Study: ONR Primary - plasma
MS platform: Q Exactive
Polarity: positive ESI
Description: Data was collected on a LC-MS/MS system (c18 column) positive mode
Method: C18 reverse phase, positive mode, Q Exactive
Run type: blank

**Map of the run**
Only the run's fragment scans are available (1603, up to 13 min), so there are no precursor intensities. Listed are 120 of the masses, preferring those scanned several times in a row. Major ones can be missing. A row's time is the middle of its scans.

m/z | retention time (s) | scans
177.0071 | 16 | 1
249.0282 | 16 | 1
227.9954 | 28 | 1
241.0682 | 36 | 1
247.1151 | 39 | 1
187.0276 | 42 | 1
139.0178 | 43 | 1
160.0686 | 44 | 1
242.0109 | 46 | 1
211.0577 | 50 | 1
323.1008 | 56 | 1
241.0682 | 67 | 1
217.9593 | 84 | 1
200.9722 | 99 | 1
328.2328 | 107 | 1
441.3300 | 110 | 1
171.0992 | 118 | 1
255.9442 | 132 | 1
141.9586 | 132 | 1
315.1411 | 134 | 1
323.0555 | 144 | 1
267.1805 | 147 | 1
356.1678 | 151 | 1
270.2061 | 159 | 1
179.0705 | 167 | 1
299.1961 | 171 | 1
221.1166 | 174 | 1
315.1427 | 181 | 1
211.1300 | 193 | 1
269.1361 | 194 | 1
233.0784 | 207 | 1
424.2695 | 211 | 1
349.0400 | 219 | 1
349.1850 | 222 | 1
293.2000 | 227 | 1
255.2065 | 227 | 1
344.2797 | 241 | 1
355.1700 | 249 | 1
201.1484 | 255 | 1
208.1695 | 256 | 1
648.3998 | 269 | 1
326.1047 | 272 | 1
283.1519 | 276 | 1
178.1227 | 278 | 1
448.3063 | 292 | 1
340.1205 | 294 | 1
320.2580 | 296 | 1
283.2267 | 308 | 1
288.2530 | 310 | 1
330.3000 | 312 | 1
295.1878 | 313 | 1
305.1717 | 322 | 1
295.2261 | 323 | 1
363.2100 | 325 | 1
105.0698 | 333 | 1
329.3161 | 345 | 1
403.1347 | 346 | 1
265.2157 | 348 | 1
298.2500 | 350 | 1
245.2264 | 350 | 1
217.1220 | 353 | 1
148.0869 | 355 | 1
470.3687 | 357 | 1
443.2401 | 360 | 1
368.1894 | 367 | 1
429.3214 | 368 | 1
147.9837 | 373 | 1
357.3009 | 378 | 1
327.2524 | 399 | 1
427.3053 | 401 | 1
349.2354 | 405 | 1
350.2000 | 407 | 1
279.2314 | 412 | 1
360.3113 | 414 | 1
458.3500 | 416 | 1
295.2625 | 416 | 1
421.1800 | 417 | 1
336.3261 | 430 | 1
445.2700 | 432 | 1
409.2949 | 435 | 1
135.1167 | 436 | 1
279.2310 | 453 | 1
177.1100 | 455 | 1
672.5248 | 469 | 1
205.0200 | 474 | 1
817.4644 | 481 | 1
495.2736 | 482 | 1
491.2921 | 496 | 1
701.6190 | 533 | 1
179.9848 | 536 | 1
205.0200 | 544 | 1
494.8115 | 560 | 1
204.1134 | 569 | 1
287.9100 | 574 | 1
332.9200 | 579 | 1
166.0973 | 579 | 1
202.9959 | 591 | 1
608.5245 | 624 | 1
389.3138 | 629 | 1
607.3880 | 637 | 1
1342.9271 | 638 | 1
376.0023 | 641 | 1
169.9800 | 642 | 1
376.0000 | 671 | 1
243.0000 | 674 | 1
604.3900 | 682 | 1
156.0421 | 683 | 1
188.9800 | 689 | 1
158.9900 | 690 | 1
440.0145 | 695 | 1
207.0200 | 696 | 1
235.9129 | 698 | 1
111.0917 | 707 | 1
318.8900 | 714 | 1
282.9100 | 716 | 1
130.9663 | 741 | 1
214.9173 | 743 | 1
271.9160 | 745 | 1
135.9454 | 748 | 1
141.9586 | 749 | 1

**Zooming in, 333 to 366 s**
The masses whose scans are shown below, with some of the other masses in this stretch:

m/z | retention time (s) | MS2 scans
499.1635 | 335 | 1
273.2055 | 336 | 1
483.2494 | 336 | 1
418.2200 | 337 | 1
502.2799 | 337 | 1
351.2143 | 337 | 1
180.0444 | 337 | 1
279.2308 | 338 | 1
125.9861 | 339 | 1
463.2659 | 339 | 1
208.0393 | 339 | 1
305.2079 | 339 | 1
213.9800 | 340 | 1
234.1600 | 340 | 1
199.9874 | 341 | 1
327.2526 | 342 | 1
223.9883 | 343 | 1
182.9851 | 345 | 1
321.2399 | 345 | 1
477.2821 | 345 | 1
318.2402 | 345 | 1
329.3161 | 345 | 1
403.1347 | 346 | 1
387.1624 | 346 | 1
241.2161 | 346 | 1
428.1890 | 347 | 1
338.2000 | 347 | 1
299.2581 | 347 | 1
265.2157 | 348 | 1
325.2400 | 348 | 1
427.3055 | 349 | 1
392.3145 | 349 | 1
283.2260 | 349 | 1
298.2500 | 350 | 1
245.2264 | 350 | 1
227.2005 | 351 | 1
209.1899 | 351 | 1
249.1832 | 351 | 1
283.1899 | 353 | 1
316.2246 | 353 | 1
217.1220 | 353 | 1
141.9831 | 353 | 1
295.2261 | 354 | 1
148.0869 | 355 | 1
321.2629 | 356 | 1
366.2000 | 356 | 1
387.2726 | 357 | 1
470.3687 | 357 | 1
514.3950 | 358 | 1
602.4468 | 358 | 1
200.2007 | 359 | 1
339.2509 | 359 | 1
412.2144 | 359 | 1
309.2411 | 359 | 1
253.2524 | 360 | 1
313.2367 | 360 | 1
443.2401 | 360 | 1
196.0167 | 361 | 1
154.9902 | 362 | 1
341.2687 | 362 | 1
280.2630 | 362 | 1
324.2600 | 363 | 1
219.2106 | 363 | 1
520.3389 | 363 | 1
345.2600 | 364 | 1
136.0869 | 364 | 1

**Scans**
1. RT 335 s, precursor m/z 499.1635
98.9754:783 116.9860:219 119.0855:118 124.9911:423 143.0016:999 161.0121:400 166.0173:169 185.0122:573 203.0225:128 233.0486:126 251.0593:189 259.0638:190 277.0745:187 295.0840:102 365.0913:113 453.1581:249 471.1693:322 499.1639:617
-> Losses from the precursor: CO to 471.1693, CH2O2 to 453.1581. Fragments with one fitting formula: 119.0855 C9H11+. Candidate ion formulas, none certain: C23H33O8P2+ 0.22. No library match.

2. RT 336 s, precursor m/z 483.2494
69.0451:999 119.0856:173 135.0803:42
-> Fragments with one fitting formula: 119.0856 C9H11+, 69.0451 C3H5N2+. Candidate ion formulas, none certain: C27H35N2O6+ 0.31. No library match.

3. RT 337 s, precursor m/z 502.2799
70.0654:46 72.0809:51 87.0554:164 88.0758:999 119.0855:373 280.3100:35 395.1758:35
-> Fragments with one fitting formula: 119.0855 C9H11+, 88.0758 C4H10NO+, 87.0554 C3H7N2O+, 72.0809 C4H10N+. Formula: undetermined. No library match.

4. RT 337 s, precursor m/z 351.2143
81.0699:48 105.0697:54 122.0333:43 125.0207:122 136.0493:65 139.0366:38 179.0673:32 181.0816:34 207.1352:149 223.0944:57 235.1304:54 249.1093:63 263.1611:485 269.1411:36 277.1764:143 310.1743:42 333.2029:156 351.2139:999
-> C18H32NaO5+; most likely C18H32O5 as [M+Na]+. No structure assigned. A better scan would help confirm this.
Peak formulas, by exact mass: 351.2139 = C18H32NaO5+ precursor | 333.2029 = C18H30NaO4+ | 277.1764 = C15H26NaO3+ | 263.1611 = C14H24NaO3+ | 249.1093 = C12H18NaO4+ | 235.1304 = C12H20NaO3+ | 223.0944 = C10H16NaO4+ | 207.1352 = C11H20NaO2+ | 179.0673 = C8H12NaO3+ | 139.0366 = C5H8NaO3+ | 125.0207 = C4H6NaO3+ | 105.0697 = C8H9+ | 81.0699 = C6H9+

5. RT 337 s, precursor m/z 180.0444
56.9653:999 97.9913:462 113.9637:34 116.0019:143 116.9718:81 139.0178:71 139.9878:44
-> Reads as calcium adduct ion (CaC6H10N3O+).

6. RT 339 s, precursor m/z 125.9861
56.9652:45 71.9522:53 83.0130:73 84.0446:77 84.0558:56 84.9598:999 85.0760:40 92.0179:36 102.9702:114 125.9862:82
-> Reads as calcium adduct ion (CaC3H4NO2+).

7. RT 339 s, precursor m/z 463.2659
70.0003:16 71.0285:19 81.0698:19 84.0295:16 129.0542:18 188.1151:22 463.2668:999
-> Tentatively Admilparant, CCCN(C)C(=O)OCc1c(-c2ccc(OC3CCCC(C(=O)O)C3)c(C)n2)nnn1C (C22H31N5O5, [M+NH4]+).
Peak formulas, by exact mass: 463.2668 = C22H35N6O5+ precursor | 188.1151 = C6H14N5O2+ | 129.0542 = C6H9O3+ | 81.0698 = C6H9+
Chance of each structure for C22H31N5O5 [M+NH4]+: Admilparant, CCCN(C)C(=O)OCc1c(-c2ccc(OC3CCCC(C(=O)O)C3)c(C)n2)nnn1C 53% | something else 47%

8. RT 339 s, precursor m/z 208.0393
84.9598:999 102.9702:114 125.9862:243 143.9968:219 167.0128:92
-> Reads as calcium adduct ion (CaC7H10N3O2+).

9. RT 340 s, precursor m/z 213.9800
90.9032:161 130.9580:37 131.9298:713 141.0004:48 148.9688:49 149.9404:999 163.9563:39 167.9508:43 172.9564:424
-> Reads as inorganic or metal-containing ion.

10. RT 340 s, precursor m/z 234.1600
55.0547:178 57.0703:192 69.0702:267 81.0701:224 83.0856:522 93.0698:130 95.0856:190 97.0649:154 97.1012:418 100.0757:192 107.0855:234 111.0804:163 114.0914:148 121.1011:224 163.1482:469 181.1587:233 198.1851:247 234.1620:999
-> Tentative composition C12H25ClNO+.
Peak formulas, by exact mass: 234.1620 = C12H25ClNO+ precursor | 198.1851 = C12H24NO+ | 121.1011 = C9H13+ | 114.0914 = C6H12NO+ | 111.0804 = C7H11O+ | 107.0855 = C8H11+ | 100.0757 = C5H10NO+ | 97.1012 = C7H13+ | 97.0649 = C6H9O+ | 95.0856 = C7H11+ | 93.0698 = C7H9+ | 83.0856 = C6H11+ | 81.0701 = C6H9+ | 69.0702 = C5H9+ | 57.0703 = C4H9+ | 55.0547 = C4H7+
Chance of each structure for C12H24ClNO [M+H]+: 12-chlorododecanamide, NC(=O)CCCCCCCCCCCCl 37% | something else 63%

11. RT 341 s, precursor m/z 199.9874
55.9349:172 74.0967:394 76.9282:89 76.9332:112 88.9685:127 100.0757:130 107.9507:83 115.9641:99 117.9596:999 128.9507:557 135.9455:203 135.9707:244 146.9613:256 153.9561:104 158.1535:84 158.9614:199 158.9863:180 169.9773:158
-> Reads as inorganic or metal-containing ion.

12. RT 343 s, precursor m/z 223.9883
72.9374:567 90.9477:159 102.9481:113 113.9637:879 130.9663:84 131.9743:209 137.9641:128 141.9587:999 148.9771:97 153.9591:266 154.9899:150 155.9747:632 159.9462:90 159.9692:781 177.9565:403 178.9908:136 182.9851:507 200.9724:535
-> Reads as inorganic or metal-containing ion.

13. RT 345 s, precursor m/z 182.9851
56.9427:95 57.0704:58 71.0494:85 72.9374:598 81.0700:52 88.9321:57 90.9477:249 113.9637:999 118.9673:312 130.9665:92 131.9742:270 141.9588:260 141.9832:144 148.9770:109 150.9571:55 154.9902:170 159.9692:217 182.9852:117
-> Reads as inorganic or metal-containing ion.

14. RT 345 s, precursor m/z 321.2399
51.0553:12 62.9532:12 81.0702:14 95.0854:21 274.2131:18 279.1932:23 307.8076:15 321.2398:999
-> Tentatively FA 18:1+1O, CCCCCCCCC1OC1CCCCCCCC(=O)O (C18H34O3, [M+Na]+).

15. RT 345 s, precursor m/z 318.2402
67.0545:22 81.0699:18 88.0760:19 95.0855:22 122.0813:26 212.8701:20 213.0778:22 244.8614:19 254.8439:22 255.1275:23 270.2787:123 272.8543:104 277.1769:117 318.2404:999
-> Fragments with one fitting formula: 122.0813 C4H12NO3+, 95.0855 C7H11+, 88.0760 C4H10NO+, 81.0699 C6H9+, 67.0545 C5H7+. Formula: undetermined. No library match.

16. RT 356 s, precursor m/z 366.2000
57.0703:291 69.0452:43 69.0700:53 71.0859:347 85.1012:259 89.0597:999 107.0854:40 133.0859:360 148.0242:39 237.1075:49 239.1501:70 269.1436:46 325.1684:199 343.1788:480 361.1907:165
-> Fragments with one fitting formula: 89.0597 C4H9O2+, 85.1012 C6H13+, 71.0859 C5H11+, 69.0700 C5H9+, 57.0703 C4H9+. Commonly read as 89.0597 (polyethylene glycol unit), though other structures fit. Formula: undetermined. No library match.

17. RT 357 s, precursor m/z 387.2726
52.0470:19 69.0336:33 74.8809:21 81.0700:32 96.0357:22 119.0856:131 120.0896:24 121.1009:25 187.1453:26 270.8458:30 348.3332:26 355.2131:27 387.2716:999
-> Fragments with one fitting formula: 121.1009 C9H13+, 119.0856 C9H11+, 81.0700 C6H9+, 69.0336 C4H5O+. Candidate ion formulas, none certain: C21H39O6+ 0.11. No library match.

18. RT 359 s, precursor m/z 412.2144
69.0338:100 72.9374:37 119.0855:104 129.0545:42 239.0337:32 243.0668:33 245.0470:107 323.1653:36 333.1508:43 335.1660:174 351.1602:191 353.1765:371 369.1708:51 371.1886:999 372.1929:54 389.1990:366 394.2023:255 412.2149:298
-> Fragments with one fitting formula: 119.0855 C9H11+, 69.0338 C4H5O+. Formula: undetermined. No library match.

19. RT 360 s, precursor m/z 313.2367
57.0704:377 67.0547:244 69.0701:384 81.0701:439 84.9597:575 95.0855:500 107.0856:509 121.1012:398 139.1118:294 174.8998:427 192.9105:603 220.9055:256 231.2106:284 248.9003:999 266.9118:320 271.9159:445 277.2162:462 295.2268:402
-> The ion is C18H33O4+.
Peak formulas, by exact mass: 295.2268 = C18H31O3+ | 277.2162 = C18H29O2+ | 231.2106 = C17H27+ | 139.1118 = C9H15O+ | 121.1012 = C9H13+ | 107.0856 = C8H11+ | 95.0855 = C7H11+ | 81.0701 = C6H9+ | 69.0701 = C5H9+ | 67.0547 = C5H7+ | 57.0704 = C4H9+

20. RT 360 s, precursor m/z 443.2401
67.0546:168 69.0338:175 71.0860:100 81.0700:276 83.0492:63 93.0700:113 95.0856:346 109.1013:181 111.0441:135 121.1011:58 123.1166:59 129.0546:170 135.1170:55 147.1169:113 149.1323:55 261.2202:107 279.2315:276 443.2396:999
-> Candidate ion formulas, none certain: C19H40O9P+ 0.64; C26H35O6+ 0.19; C24H36NaO6+ 0.09. The first would be C19H39O9P as [M+H]+. Under C19H40O9P+: fragment formulas: 279.2315 C18H31O2+, 261.2202 C18H29O+, 149.1323 C11H17+, 147.1169 C11H15+, 135.1170 C10H15+, 129.0546 C6H9O3+, 123.1166 C9H15+, 121.1011 C9H13+, 111.0441 C6H7O2+, 109.1013 C8H13+, 95.0856 C7H11+, 93.0700 C7H9+, 83.0492 C5H7O+, 81.0700 C6H9+, 71.0860 C5H11+, 69.0338 C4H5O+, 67.0546 C5H7+. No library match.

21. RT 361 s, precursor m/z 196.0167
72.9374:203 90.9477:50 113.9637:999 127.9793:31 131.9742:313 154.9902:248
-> Reads as inorganic or metal-containing ion.

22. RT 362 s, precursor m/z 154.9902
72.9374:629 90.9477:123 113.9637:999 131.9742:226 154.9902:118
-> Reads as inorganic or metal-containing ion.

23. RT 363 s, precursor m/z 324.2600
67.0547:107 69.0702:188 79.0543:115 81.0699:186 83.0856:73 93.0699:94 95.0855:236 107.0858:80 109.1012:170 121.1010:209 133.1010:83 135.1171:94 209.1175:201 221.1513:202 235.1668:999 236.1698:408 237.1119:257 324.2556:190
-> Fragments with one fitting formula: 121.1010 C9H13+, 109.1012 C8H13+, 107.0858 C8H11+, 95.0855 C7H11+, 93.0699 C7H9+, 83.0856 C6H11+, 81.0699 C6H9+, 79.0543 C6H7+, 69.0702 C5H9+, 67.0547 C5H7+. Formula: undetermined. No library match.

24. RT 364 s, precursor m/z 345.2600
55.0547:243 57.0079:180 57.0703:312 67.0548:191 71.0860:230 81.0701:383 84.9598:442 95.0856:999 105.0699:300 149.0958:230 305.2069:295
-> Fragments with one fitting formula: 105.0699 C8H9+, 95.0856 C7H11+, 81.0701 C6H9+, 71.0860 C5H11+, 67.0548 C5H7+, 57.0703 C4H9+, 55.0547 C4H7+. Formula: undetermined. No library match.

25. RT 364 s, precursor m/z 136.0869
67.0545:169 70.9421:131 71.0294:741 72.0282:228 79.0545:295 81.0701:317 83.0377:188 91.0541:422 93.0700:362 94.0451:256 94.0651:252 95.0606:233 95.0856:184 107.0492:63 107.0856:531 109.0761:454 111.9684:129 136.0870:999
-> The ion is C7H10N3+.

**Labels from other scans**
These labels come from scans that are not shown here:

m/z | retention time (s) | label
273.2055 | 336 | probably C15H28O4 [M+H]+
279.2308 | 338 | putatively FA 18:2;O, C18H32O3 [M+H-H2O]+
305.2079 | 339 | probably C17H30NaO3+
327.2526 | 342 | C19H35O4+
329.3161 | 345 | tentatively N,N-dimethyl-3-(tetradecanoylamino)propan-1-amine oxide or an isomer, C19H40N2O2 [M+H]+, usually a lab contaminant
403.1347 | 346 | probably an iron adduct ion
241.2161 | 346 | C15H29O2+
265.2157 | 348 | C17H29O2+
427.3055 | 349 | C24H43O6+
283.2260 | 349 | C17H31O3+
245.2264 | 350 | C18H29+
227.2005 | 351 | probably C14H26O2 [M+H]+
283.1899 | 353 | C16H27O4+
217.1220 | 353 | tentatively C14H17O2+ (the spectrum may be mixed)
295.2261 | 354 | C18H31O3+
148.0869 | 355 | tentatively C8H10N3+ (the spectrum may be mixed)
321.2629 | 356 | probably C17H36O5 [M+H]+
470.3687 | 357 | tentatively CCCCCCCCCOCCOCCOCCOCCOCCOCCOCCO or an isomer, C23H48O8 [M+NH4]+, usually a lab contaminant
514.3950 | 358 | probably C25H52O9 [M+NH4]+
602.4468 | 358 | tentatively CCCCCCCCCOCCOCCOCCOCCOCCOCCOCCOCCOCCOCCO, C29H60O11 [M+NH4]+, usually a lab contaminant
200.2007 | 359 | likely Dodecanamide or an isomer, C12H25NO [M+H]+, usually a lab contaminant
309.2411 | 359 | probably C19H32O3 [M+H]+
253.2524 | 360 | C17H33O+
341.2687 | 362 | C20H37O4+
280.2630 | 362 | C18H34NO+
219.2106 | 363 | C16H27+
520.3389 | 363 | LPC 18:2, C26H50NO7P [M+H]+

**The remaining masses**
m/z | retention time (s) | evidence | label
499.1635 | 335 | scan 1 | no label
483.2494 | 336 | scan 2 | no label
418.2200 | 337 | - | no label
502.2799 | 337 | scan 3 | no label
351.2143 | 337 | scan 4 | probably C18H32O5 [M+Na]+
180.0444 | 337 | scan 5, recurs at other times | probably a calcium adduct ion (perhaps background, or a peak's tail)
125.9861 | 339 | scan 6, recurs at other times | probably a calcium adduct ion (perhaps background, or a peak's tail)
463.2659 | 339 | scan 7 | tentatively Admilparant, C22H31N5O5 [M+NH4]+
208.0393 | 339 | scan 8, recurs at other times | probably a calcium adduct ion (perhaps background, or a peak's tail)
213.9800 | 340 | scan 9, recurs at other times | probably an inorganic or metal-containing ion (perhaps background, or a peak's tail)
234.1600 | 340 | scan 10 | tentatively C12H25ClNO+
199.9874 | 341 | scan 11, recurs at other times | probably an inorganic or metal-containing ion (perhaps background, or a peak's tail)
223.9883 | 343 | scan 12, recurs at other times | probably an inorganic or metal-containing ion (perhaps background, or a peak's tail)
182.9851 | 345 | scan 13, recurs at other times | probably an inorganic or metal-containing ion (perhaps background, or a peak's tail)
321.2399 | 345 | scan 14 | tentatively FA 18:1+1O, C18H34O3 [M+Na]+
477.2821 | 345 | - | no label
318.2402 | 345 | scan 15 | no label
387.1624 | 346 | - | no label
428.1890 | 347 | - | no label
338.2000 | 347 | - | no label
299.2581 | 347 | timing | probably [M+H]+ of the molecule that gives 321.2399 (tentatively FA 18:1+1O)
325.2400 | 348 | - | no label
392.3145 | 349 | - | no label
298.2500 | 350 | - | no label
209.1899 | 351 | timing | probably [M+H-H2O]+ of the molecule that gives 227.2005 (C14H26O2)
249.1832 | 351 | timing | probably [M+Na]+ of the molecule that gives 227.2005 (C14H26O2)
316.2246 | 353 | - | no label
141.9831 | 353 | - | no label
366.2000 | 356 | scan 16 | no label
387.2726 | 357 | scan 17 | no label
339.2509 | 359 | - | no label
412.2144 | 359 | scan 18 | no label
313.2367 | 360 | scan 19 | C18H33O4+
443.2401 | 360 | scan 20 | no label
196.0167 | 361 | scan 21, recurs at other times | probably an inorganic or metal-containing ion (perhaps background, or a peak's tail)
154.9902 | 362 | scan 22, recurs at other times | probably an inorganic or metal-containing ion (perhaps background, or a peak's tail)
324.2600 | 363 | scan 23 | no label
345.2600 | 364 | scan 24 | no label
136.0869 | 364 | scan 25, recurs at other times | probably C7H10N3+ (perhaps background, or a peak's tail)

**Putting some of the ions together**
- At 345 s, 2 masses probably come from one molecule, tentatively FA 18:1+1O (C18H34O3): 321.2399 [M+Na]+ and 299.2581 [M+H]+.
- At 351 s, 3 masses probably come from one molecule, C14H26O2: 227.2005 [M+H]+, 249.1832 [M+Na]+ and 209.1899 [M+H-H2O]+.